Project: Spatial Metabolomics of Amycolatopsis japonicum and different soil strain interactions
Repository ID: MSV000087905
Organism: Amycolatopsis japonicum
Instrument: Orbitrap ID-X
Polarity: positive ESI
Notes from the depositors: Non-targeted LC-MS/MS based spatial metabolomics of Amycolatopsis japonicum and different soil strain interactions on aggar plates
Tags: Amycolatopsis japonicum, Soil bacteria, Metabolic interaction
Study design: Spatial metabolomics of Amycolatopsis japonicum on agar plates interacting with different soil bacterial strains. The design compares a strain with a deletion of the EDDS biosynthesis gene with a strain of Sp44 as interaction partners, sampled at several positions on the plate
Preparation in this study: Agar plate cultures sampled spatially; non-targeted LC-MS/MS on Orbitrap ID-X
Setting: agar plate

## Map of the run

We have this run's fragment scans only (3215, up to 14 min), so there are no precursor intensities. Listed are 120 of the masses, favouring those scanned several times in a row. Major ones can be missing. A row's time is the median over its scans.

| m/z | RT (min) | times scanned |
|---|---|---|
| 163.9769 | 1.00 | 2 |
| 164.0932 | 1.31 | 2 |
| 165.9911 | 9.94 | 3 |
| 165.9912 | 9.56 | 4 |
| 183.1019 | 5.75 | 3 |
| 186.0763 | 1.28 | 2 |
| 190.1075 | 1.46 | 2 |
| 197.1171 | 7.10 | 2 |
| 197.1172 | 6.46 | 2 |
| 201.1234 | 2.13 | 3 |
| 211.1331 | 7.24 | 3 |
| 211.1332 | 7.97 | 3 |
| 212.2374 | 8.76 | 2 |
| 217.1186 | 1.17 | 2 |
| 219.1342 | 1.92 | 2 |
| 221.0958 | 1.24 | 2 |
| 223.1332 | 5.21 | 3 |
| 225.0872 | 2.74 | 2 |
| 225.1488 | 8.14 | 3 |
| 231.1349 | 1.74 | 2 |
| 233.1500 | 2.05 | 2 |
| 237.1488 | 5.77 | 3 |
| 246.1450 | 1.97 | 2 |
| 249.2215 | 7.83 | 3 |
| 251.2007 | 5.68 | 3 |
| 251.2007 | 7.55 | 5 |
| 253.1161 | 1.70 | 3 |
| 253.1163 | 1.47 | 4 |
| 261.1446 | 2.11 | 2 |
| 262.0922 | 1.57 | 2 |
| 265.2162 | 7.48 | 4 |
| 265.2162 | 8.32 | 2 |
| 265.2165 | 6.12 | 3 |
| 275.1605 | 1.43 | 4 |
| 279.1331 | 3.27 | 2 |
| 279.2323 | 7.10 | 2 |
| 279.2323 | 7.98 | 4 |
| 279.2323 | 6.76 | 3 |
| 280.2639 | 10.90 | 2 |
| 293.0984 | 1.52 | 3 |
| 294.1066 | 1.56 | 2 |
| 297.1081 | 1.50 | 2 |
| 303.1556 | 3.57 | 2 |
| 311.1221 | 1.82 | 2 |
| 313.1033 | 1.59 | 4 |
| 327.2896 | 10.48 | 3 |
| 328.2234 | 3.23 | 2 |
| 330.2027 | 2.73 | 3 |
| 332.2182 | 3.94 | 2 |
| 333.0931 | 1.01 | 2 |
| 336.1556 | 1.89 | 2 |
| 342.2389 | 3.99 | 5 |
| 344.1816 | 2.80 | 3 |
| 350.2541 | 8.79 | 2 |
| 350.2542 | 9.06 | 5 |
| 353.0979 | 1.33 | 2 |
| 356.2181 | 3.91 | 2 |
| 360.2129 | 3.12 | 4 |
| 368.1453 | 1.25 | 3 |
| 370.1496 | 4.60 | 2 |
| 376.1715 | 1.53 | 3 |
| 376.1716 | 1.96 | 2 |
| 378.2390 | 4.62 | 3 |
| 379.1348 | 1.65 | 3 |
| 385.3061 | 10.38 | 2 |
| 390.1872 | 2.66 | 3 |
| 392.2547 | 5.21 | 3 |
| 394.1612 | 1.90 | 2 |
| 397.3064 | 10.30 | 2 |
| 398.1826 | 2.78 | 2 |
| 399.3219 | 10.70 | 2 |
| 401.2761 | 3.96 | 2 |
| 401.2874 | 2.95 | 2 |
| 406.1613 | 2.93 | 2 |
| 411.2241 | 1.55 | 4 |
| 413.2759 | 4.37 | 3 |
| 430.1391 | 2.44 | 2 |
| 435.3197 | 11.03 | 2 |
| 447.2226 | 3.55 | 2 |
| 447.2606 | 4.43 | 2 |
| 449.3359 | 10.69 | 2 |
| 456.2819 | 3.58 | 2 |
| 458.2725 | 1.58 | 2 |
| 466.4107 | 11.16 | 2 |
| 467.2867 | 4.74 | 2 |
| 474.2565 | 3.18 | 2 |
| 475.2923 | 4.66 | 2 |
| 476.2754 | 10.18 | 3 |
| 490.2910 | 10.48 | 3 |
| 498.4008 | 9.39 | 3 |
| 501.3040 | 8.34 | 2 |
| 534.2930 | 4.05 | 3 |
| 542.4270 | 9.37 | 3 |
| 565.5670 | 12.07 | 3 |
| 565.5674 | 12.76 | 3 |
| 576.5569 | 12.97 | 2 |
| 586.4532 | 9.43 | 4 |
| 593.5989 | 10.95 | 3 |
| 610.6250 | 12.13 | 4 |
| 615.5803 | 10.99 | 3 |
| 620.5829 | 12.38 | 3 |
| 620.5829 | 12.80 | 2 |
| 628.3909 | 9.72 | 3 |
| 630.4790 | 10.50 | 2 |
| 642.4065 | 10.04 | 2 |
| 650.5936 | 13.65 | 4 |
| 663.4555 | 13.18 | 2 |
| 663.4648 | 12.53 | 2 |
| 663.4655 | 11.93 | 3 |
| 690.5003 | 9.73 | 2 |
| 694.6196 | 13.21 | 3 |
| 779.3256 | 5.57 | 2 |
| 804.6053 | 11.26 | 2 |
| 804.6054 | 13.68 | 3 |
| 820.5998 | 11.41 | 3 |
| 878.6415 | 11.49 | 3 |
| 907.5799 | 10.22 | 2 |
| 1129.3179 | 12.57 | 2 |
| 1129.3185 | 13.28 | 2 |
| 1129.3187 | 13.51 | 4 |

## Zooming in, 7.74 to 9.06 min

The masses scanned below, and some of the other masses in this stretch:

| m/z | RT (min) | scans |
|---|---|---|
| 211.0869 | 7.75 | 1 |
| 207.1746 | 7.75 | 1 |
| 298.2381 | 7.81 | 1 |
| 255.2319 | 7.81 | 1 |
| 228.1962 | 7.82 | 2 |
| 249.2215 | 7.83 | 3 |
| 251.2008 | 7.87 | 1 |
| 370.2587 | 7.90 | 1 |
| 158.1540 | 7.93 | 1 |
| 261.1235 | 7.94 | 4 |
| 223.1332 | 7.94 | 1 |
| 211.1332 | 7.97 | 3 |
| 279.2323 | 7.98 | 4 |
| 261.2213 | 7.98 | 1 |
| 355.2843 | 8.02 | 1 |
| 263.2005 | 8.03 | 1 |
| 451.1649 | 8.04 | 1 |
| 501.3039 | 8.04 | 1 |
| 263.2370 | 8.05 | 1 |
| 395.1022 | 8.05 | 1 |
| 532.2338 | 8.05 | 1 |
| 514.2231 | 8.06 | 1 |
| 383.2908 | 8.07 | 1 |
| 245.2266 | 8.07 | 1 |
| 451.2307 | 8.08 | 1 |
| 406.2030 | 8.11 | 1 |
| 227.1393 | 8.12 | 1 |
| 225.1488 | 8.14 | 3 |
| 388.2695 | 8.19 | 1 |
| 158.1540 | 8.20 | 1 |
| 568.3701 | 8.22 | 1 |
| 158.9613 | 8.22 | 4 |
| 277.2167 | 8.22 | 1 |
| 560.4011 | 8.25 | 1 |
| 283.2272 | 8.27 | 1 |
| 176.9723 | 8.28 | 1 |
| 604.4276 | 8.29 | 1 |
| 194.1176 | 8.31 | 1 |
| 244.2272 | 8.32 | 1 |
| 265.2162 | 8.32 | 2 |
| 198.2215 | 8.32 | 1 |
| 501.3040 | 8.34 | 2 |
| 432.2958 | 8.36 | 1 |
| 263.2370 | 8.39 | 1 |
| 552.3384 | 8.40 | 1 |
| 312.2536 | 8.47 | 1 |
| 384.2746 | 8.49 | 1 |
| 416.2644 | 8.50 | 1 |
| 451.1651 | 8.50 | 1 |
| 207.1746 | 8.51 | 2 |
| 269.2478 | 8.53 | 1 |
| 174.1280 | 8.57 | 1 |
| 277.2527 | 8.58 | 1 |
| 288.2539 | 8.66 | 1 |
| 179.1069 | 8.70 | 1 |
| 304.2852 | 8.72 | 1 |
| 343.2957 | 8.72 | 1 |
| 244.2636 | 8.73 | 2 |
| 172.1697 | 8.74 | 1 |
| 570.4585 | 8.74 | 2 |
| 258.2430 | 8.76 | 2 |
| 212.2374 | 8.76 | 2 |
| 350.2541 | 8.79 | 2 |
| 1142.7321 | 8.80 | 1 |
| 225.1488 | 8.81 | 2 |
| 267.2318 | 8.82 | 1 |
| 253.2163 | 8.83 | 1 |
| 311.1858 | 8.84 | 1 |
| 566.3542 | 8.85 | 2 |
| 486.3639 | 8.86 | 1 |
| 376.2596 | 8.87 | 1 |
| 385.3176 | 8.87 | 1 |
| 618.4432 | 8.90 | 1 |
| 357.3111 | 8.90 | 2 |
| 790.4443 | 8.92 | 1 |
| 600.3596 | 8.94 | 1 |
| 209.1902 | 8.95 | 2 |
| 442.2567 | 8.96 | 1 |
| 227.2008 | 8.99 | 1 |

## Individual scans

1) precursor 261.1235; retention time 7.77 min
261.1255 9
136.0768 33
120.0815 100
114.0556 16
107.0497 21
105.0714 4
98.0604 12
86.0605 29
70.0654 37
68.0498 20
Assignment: Assigned ions: 120.0815 C8H10N+, 70.0654 C4H8N+. Ion C14H17N2O3+, likely [M+H]+ of C14H16N2O3; structure open. Likely class: Carboxylic acids and derivatives.

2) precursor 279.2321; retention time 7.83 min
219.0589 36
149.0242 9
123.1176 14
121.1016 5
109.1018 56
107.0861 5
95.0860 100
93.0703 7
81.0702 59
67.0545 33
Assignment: Assigned product ions: 123.1176 C9H15+, 109.1018 C8H13+, 95.0860 C7H11+, 93.0703 C7H9+, 81.0702 C6H9+, 67.0545 C5H7+. The ion is C18H31O2+. Likely class: Fatty Acyls.

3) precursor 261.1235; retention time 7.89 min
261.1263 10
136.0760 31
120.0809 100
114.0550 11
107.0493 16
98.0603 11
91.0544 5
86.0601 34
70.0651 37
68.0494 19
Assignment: Assigned ions: 136.0760 C8H10NO+, 120.0809 C8H10N+, 86.0601 C4H8NO+, 70.0651 C4H8N+. The ion is C14H17N2O3+. Likely class: Carboxylic acids and derivatives.

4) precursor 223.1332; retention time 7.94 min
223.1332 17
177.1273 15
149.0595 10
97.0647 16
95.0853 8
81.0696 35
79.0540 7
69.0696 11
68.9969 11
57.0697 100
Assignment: Ion C13H19O3+, likely [M+H]+ of C13H18O3; structure open.

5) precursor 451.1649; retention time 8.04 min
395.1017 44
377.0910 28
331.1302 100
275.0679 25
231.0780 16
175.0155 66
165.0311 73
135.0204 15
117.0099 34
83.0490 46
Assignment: Precursor loses C4H8 to 395.1017. Assigned ions: 395.1017 C15H25O8P2+, 377.0910 C15H23O7P2+, 231.0780 C10H16O4P+, 175.0155 C6H8O4P+, 165.0311 C5H10O4P+, 83.0490 C5H7O+. Best ion formula, uncertain: C19H33O8P2+.

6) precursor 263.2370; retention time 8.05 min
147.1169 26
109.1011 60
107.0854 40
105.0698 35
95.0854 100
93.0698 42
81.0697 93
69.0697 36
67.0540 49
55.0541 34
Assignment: Fragment formulas: 95.0854 C7H11+, 81.0697 C6H9+. The ion is C18H31O+. Likely class: Fatty Acyls.

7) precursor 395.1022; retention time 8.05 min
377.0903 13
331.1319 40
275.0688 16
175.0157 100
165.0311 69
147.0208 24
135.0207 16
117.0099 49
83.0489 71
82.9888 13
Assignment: Precursor loses H2O to 377.0903. Small ions: 83.0489 C5H7O+.

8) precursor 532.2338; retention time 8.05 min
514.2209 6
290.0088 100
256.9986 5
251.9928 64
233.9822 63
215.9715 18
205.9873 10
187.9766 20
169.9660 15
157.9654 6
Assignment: Formula candidates: C26H39NNaO7S+, score 0.18.

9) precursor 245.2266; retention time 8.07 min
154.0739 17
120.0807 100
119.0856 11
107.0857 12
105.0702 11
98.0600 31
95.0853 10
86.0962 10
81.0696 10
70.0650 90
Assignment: Small ions: 119.0856 C9H11+, 107.0857 C8H11+, 105.0702 C8H9+, 95.0853 C7H11+, 81.0696 C6H9+.

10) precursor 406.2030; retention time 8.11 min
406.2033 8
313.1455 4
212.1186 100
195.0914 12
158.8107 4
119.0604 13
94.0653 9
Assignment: Fragment formulas: 313.1455 C20H17N4+, 212.1186 C13H14N3+, 195.0914 C13H11N2+, 119.0604 C7H7N2+, 94.0653 C6H8N+. The ion is C26H24N5+. Likely class: Benzene and substituted derivatives.

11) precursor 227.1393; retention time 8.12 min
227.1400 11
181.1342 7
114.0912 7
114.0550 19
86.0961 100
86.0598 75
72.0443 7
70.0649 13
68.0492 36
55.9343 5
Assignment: Assigned product ions: 86.0961 C5H12N+, 86.0598 C4H8NO+. Tentative: cyclo(L-Leu-L-4-Hyp) (C11H18N2O3, [M+H]+), CC(C)CC1NC(=O)C2CC(O)CN2C1=O, or a close isomer. Class: Carboxylic acids and derivatives.

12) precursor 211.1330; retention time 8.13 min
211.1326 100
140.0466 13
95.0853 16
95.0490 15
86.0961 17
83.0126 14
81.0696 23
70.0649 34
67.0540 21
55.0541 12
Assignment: Small ions: 95.0853 C7H11+, 95.0490 C6H7O+, 86.0961 C5H12N+, 81.0696 C6H9+, 67.0540 C5H7+.

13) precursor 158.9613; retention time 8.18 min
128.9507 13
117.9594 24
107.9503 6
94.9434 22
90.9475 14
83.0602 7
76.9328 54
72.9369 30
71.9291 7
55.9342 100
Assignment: Reads as salt cluster ion.

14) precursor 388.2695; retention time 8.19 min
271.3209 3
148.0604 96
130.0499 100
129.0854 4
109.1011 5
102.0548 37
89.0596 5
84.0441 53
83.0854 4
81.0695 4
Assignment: Fragments: 148.0604 C5H10NO4+, 130.0499 C5H8NO3+. Ion C20H38NO6+, likely [M+H]+ of C20H37NO6; structure open. Likely class: Carboxylic acids and derivatives.

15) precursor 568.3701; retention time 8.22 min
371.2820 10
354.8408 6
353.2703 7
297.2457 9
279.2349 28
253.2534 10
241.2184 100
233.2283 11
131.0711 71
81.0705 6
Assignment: Assigned ions: 253.2534 C17H33O+, 131.0711 C6H11O3+, 81.0705 C6H9+. Best ion formula, uncertain: C27H54NO11+.

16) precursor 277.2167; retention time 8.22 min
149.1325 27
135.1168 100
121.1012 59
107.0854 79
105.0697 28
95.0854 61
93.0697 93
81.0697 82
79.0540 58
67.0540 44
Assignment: Fragments: 135.1168 C10H15+, 93.0697 C7H9+, 81.0697 C6H9+. Lipid FA 18:3;O (C18H30O3, [M+H-H2O]+), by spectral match. Only the carbons, unsaturation and extra oxygens of the chain are known. Class: fatty acid.

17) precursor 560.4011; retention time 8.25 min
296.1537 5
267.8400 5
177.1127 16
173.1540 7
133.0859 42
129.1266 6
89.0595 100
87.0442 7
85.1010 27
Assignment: Fragments: 177.1127 C8H17O4+, 133.0859 C6H13O3+, 89.0595 C4H9O2+, 85.1010 C6H13+. [M+NH4]+ of C26H54O11; best candidate, uncertain: CCCCCCOCCOCCOCCOCCOCCOCCOCCOCCOCCOCCO. Likely class: Organooxygen compounds.
Chance of each structure for C26H54O11 [M+NH4]+: CCCCCCOCCOCCOCCOCCOCCOCCOCCOCCOCCOCCO, p=0.52; CCC(C)CCOCCOCCOCCOCCOCCOCCOCCOCCOCCOCCO (in silico), p=0.03; none of these, p=0.45

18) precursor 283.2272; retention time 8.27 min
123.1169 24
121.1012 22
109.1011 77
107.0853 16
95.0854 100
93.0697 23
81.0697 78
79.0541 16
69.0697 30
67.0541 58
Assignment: Assigned product ions: 109.1011 C8H13+, 95.0854 C7H11+, 81.0697 C6H9+. The ion is C17H31O3+.

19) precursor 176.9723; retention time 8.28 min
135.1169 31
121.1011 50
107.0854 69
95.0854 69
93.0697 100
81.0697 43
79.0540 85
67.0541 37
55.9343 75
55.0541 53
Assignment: Reads as inorganic or metal-containing ion. A better scan would help confirm this.

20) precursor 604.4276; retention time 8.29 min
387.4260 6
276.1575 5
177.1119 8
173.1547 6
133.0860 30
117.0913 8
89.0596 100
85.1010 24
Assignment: Fragments: 133.0860 C6H13O3+, 89.0596 C4H9O2+. Ion C28H62NO12+, likely [M+NH4]+ of C28H58O12; structure open. Likely class: Organooxygen compounds.
Chance of each structure for C28H58O12 [M+NH4]+: CCCCCCOCCOCCOCCOCCOCCOCCOCCOCCOCCOCCOCCO, p=0.49; CCC(C)CCOCCOCCOCCOCCOCCOCCOCCOCCOCCOCCOCCO (in silico), p=0.04; none of these, p=0.47

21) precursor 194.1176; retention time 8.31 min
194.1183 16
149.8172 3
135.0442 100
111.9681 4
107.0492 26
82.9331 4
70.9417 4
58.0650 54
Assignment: Precursor loses C3H9N to 135.0442. Assigned product ions: 135.0442 C8H7O2+, 107.0492 C7H7O+, 58.0650 C3H8N+. [M]+ of C11H16NO2; best candidate, uncertain: (4-carboxyphenyl)methyl-trimethylazanium, C[N+](C)(C)Cc1ccc(C(=O)O)cc1.
Chance of each structure for C11H16NO2 [M]+: (4-carboxyphenyl)methyl-trimethylazanium, C[N+](C)(C)Cc1ccc(C(=O)O)cc1, p=0.58; (3-carboxyphenyl)methyl-trimethylazanium, C[N+](C)(C)Cc1cccc(C(=O)O)c1, p=0.06; none of these, p=0.36

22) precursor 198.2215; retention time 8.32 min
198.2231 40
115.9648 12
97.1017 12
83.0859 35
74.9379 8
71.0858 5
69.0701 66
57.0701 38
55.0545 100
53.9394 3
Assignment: Assigned product ions: 83.0859 C6H11+, 69.0701 C5H9+, 57.0701 C4H9+, 55.0545 C4H7+. The ion is C13H28N+.

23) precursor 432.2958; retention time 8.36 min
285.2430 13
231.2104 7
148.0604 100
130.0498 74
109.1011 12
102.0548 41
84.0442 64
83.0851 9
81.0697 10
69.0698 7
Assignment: Fragments: 148.0604 C5H10NO4+, 130.0498 C5H8NO3+. Best ion formula, uncertain: C22H42NO7+.

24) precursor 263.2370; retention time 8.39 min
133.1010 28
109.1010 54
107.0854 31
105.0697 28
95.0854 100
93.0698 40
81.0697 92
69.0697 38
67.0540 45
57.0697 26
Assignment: Peaks explained: 95.0854 C7H11+, 81.0697 C6H9+. The ion is C18H31O+. Likely class: Fatty Acyls.

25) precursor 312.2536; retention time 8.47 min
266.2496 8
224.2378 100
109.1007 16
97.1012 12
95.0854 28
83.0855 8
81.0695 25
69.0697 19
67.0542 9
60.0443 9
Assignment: Fragment formulas: 224.2378 C15H30N+, 109.1007 C8H13+, 97.1012 C7H13+, 95.0854 C7H11+, 81.0695 C6H9+, 69.0697 C5H9+. Ion C18H34NO3+, likely [M+H]+ of C18H33NO3; structure open. Likely class: Carboxylic acids and derivatives.
Chance of each structure for C18H33NO3 [M+H]+: CCCCCCC=CCCCCCCC(NC(C)=O)C(=O)O (in silico), p=0.16; none of these, p=0.84

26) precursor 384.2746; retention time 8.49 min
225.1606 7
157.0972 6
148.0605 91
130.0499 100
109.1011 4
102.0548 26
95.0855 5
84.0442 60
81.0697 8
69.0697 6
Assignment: Assigned product ions: 148.0605 C5H10NO4+, 130.0499 C5H8NO3+, 84.0442 C4H6NO+. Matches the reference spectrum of FA 16:1 amide of glutamic acid: C21H37NO5, ion [M+H]+. Class: N-acyl amide.

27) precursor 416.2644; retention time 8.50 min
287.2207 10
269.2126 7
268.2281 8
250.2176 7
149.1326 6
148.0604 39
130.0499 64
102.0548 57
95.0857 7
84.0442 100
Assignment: Precursor loses C5H7NO3 to 287.2207. Fragments: 148.0604 C5H10NO4+, 130.0499 C5H8NO3+, 102.0548 C4H8NO2+, 84.0442 C4H6NO+. [M+H]+ of C21H37NO7; probably 2-(15-carboxypentadecanoylamino)pentanedioic acid, O=C(O)CCCCCCCCCCCCCCC(=O)NC(CCC(=O)O)C(=O)O or a near isomer. Likely class: Carboxylic acids and derivatives.

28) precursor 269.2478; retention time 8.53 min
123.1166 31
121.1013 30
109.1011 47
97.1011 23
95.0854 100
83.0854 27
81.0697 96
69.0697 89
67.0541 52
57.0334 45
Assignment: Assigned ions: 95.0854 C7H11+, 81.0697 C6H9+. The ion is C17H33O2+.

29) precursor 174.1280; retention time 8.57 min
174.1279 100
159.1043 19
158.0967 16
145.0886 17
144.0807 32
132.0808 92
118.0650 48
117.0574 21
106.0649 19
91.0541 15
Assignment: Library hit: 2,2,4-Trimethyl-1,2-dihydroquinoline; C12H15N; [M+H]+; CC1=CC(C)(C)Nc2ccccc21. Compound class: Organoheterocyclic compounds > Quinolines and derivatives.

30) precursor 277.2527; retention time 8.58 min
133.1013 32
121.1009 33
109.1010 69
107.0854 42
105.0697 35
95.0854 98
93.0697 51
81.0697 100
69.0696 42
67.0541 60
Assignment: Fragments: 109.1010 C8H13+, 95.0854 C7H11+, 81.0697 C6H9+, 67.0541 C5H7+. The ion is C19H33O+.

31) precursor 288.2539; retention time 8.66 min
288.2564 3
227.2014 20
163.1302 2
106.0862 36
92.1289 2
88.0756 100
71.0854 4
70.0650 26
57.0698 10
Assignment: Peaks explained: 106.0862 C4H12NO2+, 88.0756 C4H10NO+. C16H33NO3, seen as [M+H]+. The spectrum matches Lauryl diethanolamide, CCCCCCCCCCCC(=O)N(CCO)CCO (MSI level 2). The spectrum does not place double bonds or branches. Belongs to Lipids and lipid-like molecules / Fatty Acyls.

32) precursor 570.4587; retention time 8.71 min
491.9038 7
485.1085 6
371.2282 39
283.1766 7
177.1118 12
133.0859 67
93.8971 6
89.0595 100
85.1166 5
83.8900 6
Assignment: Fragments: 371.2282 C16H35O9+, 177.1118 C8H17O4+, 133.0859 C6H13O3+, 89.0595 C4H9O2+. Ion C29H64NO9+, likely [M+NH4]+ of C29H60O9; structure open. Likely class: Organooxygen compounds.
Chance of each structure for C29H60O9 [M+NH4]+: CCCCCCCCCCCC(C)OCCOCCOCCOCCOCCOCCOCCOCCO, p=0.26; CCCCCCCCCCCCCOCCOCCOCCOCCOCCOCCOCCOCCO, p=0.14; CCCCCCCCCCC(CC)OCCOCCOCCOCCOCCOCCOCCOCCO (in silico), p=0.04; CCCCCCC(CCCCCC)OCCOCCOCCOCCOCCOCCOCCOCCO (in silico), p=0.03; none of these, p=0.53

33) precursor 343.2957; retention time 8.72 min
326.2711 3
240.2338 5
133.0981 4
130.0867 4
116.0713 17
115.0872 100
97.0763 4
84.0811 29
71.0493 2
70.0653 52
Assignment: Peaks explained: 115.0872 C5H11N2O+, 70.0653 C4H8N+. The ion is C19H39N2O3+. Likely class: Carboxylic acids and derivatives.

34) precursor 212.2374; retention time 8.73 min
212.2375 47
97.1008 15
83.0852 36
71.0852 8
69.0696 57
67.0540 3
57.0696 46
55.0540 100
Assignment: Peaks explained: 69.0696 C5H9+, 55.0540 C4H7+. The ion is C14H30N+.

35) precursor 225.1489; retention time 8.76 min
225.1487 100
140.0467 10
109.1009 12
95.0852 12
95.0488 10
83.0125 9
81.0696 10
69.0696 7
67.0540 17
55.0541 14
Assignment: Peaks explained: 109.1009 C8H13+, 95.0852 C7H11+, 95.0488 C6H7O+, 81.0696 C6H9+, 67.0540 C5H7+, 55.0541 C4H7+. Ion C13H21O3+, likely [M+H]+ of C13H20O3; structure open. Likely class: Pyrans.

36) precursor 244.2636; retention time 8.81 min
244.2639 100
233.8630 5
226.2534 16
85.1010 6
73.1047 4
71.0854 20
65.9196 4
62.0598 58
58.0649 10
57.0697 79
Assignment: Fragments: 62.0598 C2H8NO+, 57.0697 C4H9+. Ion C15H34NO+, likely [M+H]+ of C15H33NO; structure open.
Chance of each structure for C15H33NO [M+H]+: 2-(tridecan-2-ylamino)ethanol, CCCCCCCCCCCC(C)NCCO, p=0.15; none of these, p=0.85

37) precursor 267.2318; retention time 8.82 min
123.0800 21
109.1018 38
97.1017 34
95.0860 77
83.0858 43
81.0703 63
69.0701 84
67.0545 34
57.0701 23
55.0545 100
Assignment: Peaks explained: 69.0701 C5H9+, 55.0545 C4H7+. The ion is C17H31O2+.

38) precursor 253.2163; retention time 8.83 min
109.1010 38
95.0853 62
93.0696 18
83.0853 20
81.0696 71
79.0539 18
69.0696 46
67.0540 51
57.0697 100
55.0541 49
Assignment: Fragment formulas: 95.0853 C7H11+, 81.0696 C6H9+, 57.0697 C4H9+. The ion is C16H29O2+. Likely class: Fatty Acyls.

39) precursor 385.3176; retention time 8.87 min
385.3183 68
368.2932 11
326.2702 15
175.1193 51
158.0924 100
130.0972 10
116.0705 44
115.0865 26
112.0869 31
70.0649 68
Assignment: Fragments: 175.1193 C6H15N4O2+, 158.0924 C6H12N3O2+, 116.0705 C5H10NO2+, 70.0649 C4H8N+. Neutral formula C20H40N4O3 ([M+H]+); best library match C14:0 N-Acyl Arginine, SMILES N(CCCC(NC(=O)CCCCCCCCCCCCC)C(=O)O)=C(N)N. The spectrum does not place double bonds or branches.

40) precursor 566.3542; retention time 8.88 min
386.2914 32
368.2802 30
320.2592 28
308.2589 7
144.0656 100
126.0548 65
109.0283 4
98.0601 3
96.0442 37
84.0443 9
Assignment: Fragments: 386.2914 C21H40NO5+, 144.0656 C6H10NO3+, 126.0548 C6H8NO2+, 96.0442 C5H6NO+. Ion C27H52NO11+, likely [M+H]+ of C27H51NO11; structure open. Likely class: Organooxygen compounds.

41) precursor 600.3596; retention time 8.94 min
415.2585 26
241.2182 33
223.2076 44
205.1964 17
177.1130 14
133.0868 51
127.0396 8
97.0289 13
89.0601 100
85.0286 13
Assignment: Assigned ions: 177.1130 C8H17O4+, 133.0868 C6H13O3+, 89.0601 C4H9O2+, 85.0286 C4H5O2+. Best ion formula, uncertain: C27H54NO13+.

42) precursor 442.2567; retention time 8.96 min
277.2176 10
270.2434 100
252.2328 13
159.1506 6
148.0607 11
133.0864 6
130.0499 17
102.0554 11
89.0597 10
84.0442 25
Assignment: Best ion formula, uncertain: C19H41NO8P+. This ion alone may not settle the call.

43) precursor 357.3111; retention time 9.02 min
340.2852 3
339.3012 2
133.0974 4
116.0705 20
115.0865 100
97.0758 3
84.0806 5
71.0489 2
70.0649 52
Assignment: Fragment formulas: 133.0974 C5H13N2O2+, 116.0705 C5H10NO2+, 115.0865 C5H11N2O+, 70.0649 C4H8N+. C20H40N2O3, [M+H]+: 2,5-diaminopentanoic acid pentadecanoic acid or an isomer (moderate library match). CCCCCCCCCCCCCCC(=O)NC(CCCN)C(=O)O The spectrum does not place double bonds or branches.

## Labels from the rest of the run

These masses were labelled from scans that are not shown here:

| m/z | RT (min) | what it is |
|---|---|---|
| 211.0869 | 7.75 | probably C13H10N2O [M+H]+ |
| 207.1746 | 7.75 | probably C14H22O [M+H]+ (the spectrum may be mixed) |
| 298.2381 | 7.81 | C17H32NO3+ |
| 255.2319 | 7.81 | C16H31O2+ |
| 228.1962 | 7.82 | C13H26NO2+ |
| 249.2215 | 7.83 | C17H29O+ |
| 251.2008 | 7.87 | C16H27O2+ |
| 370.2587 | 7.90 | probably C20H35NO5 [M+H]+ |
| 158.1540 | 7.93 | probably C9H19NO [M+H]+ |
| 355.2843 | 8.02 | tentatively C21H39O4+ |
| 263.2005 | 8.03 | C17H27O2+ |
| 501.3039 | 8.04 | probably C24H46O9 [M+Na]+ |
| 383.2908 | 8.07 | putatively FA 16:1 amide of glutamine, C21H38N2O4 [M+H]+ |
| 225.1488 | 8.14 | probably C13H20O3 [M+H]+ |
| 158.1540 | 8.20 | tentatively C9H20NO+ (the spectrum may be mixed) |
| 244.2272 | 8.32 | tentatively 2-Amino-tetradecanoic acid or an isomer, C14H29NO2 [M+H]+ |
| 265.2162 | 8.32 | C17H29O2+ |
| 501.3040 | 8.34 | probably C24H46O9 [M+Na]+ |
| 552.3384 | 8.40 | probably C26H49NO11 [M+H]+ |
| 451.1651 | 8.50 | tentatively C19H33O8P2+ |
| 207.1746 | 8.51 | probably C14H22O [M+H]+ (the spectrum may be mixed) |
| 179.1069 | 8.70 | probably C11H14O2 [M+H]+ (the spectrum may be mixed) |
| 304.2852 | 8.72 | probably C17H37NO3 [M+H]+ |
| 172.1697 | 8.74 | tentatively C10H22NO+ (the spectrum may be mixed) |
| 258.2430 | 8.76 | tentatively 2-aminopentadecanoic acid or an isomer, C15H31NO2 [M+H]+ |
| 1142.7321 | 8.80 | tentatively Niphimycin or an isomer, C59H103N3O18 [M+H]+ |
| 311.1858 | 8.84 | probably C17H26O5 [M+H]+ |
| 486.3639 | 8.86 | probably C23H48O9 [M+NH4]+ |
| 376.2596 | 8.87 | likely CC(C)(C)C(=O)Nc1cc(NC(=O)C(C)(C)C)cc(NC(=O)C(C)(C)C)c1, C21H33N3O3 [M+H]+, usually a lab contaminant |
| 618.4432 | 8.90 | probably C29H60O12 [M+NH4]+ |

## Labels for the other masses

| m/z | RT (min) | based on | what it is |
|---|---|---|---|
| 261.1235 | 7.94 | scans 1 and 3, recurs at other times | probably C14H16N2O3 [M+H]+ (perhaps background, or a peak's tail) |
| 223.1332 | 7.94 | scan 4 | probably C13H18O3 [M+H]+ |
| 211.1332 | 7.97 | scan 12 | not assigned |
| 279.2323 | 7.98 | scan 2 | C18H31O2+ |
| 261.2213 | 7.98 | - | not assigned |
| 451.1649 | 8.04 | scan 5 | tentatively C19H33O8P2+ |
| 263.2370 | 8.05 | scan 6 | C18H31O+ |
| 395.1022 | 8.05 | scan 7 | not assigned |
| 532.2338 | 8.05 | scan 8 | not assigned |
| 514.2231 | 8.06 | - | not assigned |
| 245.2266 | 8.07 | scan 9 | not assigned |
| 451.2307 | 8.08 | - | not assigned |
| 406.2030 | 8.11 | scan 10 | C26H24N5+ |
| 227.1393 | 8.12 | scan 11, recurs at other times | tentatively cyclo(L-Leu-L-4-Hyp) or an isomer, C11H18N2O3 [M+H]+ (perhaps background, or a peak's tail) |
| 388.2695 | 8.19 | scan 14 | probably C20H37NO6 [M+H]+ |
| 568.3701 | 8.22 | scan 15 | tentatively C27H54NO11+ |
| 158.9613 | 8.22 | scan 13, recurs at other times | probably a salt cluster ion (perhaps background, or a peak's tail) |
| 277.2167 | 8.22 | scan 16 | putatively FA 18:3;O, C18H30O3 [M+H-H2O]+ |
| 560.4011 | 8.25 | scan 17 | tentatively CCCCCCOCCOCCOCCOCCOCCOCCOCCOCCOCCOCCO, C26H54O11 [M+NH4]+, usually a lab contaminant |
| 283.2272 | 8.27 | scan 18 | C17H31O3+ |
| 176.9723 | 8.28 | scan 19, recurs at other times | probably an inorganic or metal-containing ion (perhaps background, or a peak's tail) |
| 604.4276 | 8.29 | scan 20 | probably C28H58O12 [M+NH4]+ |
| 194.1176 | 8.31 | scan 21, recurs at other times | tentatively (4-carboxyphenyl)methyl-trimethylazanium, C11H16NO2 [M]+, usually a lab contaminant (perhaps background, or a peak's tail) |
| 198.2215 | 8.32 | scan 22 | C13H28N+ |
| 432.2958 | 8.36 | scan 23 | tentatively C22H42NO7+ |
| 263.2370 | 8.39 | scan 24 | C18H31O+ |
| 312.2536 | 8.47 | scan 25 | probably C18H33NO3 [M+H]+ |
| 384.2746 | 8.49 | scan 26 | putatively FA 16:1 amide of glutamic acid, C21H37NO5 [M+H]+ |
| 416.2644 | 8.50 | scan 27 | likely 2-(15-carboxypentadecanoylamino)pentanedioic acid or an isomer, C21H37NO7 [M+H]+ |
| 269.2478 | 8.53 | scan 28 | C17H33O2+ |
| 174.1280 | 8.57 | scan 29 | putatively 2,2,4-Trimethyl-1,2-dihydroquinoline, C12H15N [M+H]+, usually a lab contaminant |
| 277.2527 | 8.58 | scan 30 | C19H33O+ |
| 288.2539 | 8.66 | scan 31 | putatively Lauryl diethanolamide or an isomer, C16H33NO3 [M+H]+, usually a lab contaminant |
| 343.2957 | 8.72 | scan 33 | C19H39N2O3+ |
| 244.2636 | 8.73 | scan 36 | probably C15H33NO [M+H]+ |
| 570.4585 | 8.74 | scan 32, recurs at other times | probably C29H60O9 [M+NH4]+ (perhaps background, or a peak's tail) |
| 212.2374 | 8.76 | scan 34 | C14H30N+ |
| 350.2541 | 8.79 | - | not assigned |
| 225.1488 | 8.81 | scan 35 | probably C13H20O3 [M+H]+ |
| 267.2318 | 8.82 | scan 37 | C17H31O2+ |
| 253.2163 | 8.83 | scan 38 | C16H29O2+ |
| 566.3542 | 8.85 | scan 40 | probably C27H51NO11 [M+H]+ |
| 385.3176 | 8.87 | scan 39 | putatively C14:0 N-Acyl Arginine or an isomer, C20H40N4O3 [M+H]+ |
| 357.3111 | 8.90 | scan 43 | tentatively 2,5-diaminopentanoic acid pentadecanoic acid or an isomer, C20H40N2O3 [M+H]+ |
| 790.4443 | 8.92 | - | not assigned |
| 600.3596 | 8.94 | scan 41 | tentatively C27H54NO13+ |
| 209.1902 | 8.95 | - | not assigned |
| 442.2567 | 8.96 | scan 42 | tentatively C19H41NO8P+ |
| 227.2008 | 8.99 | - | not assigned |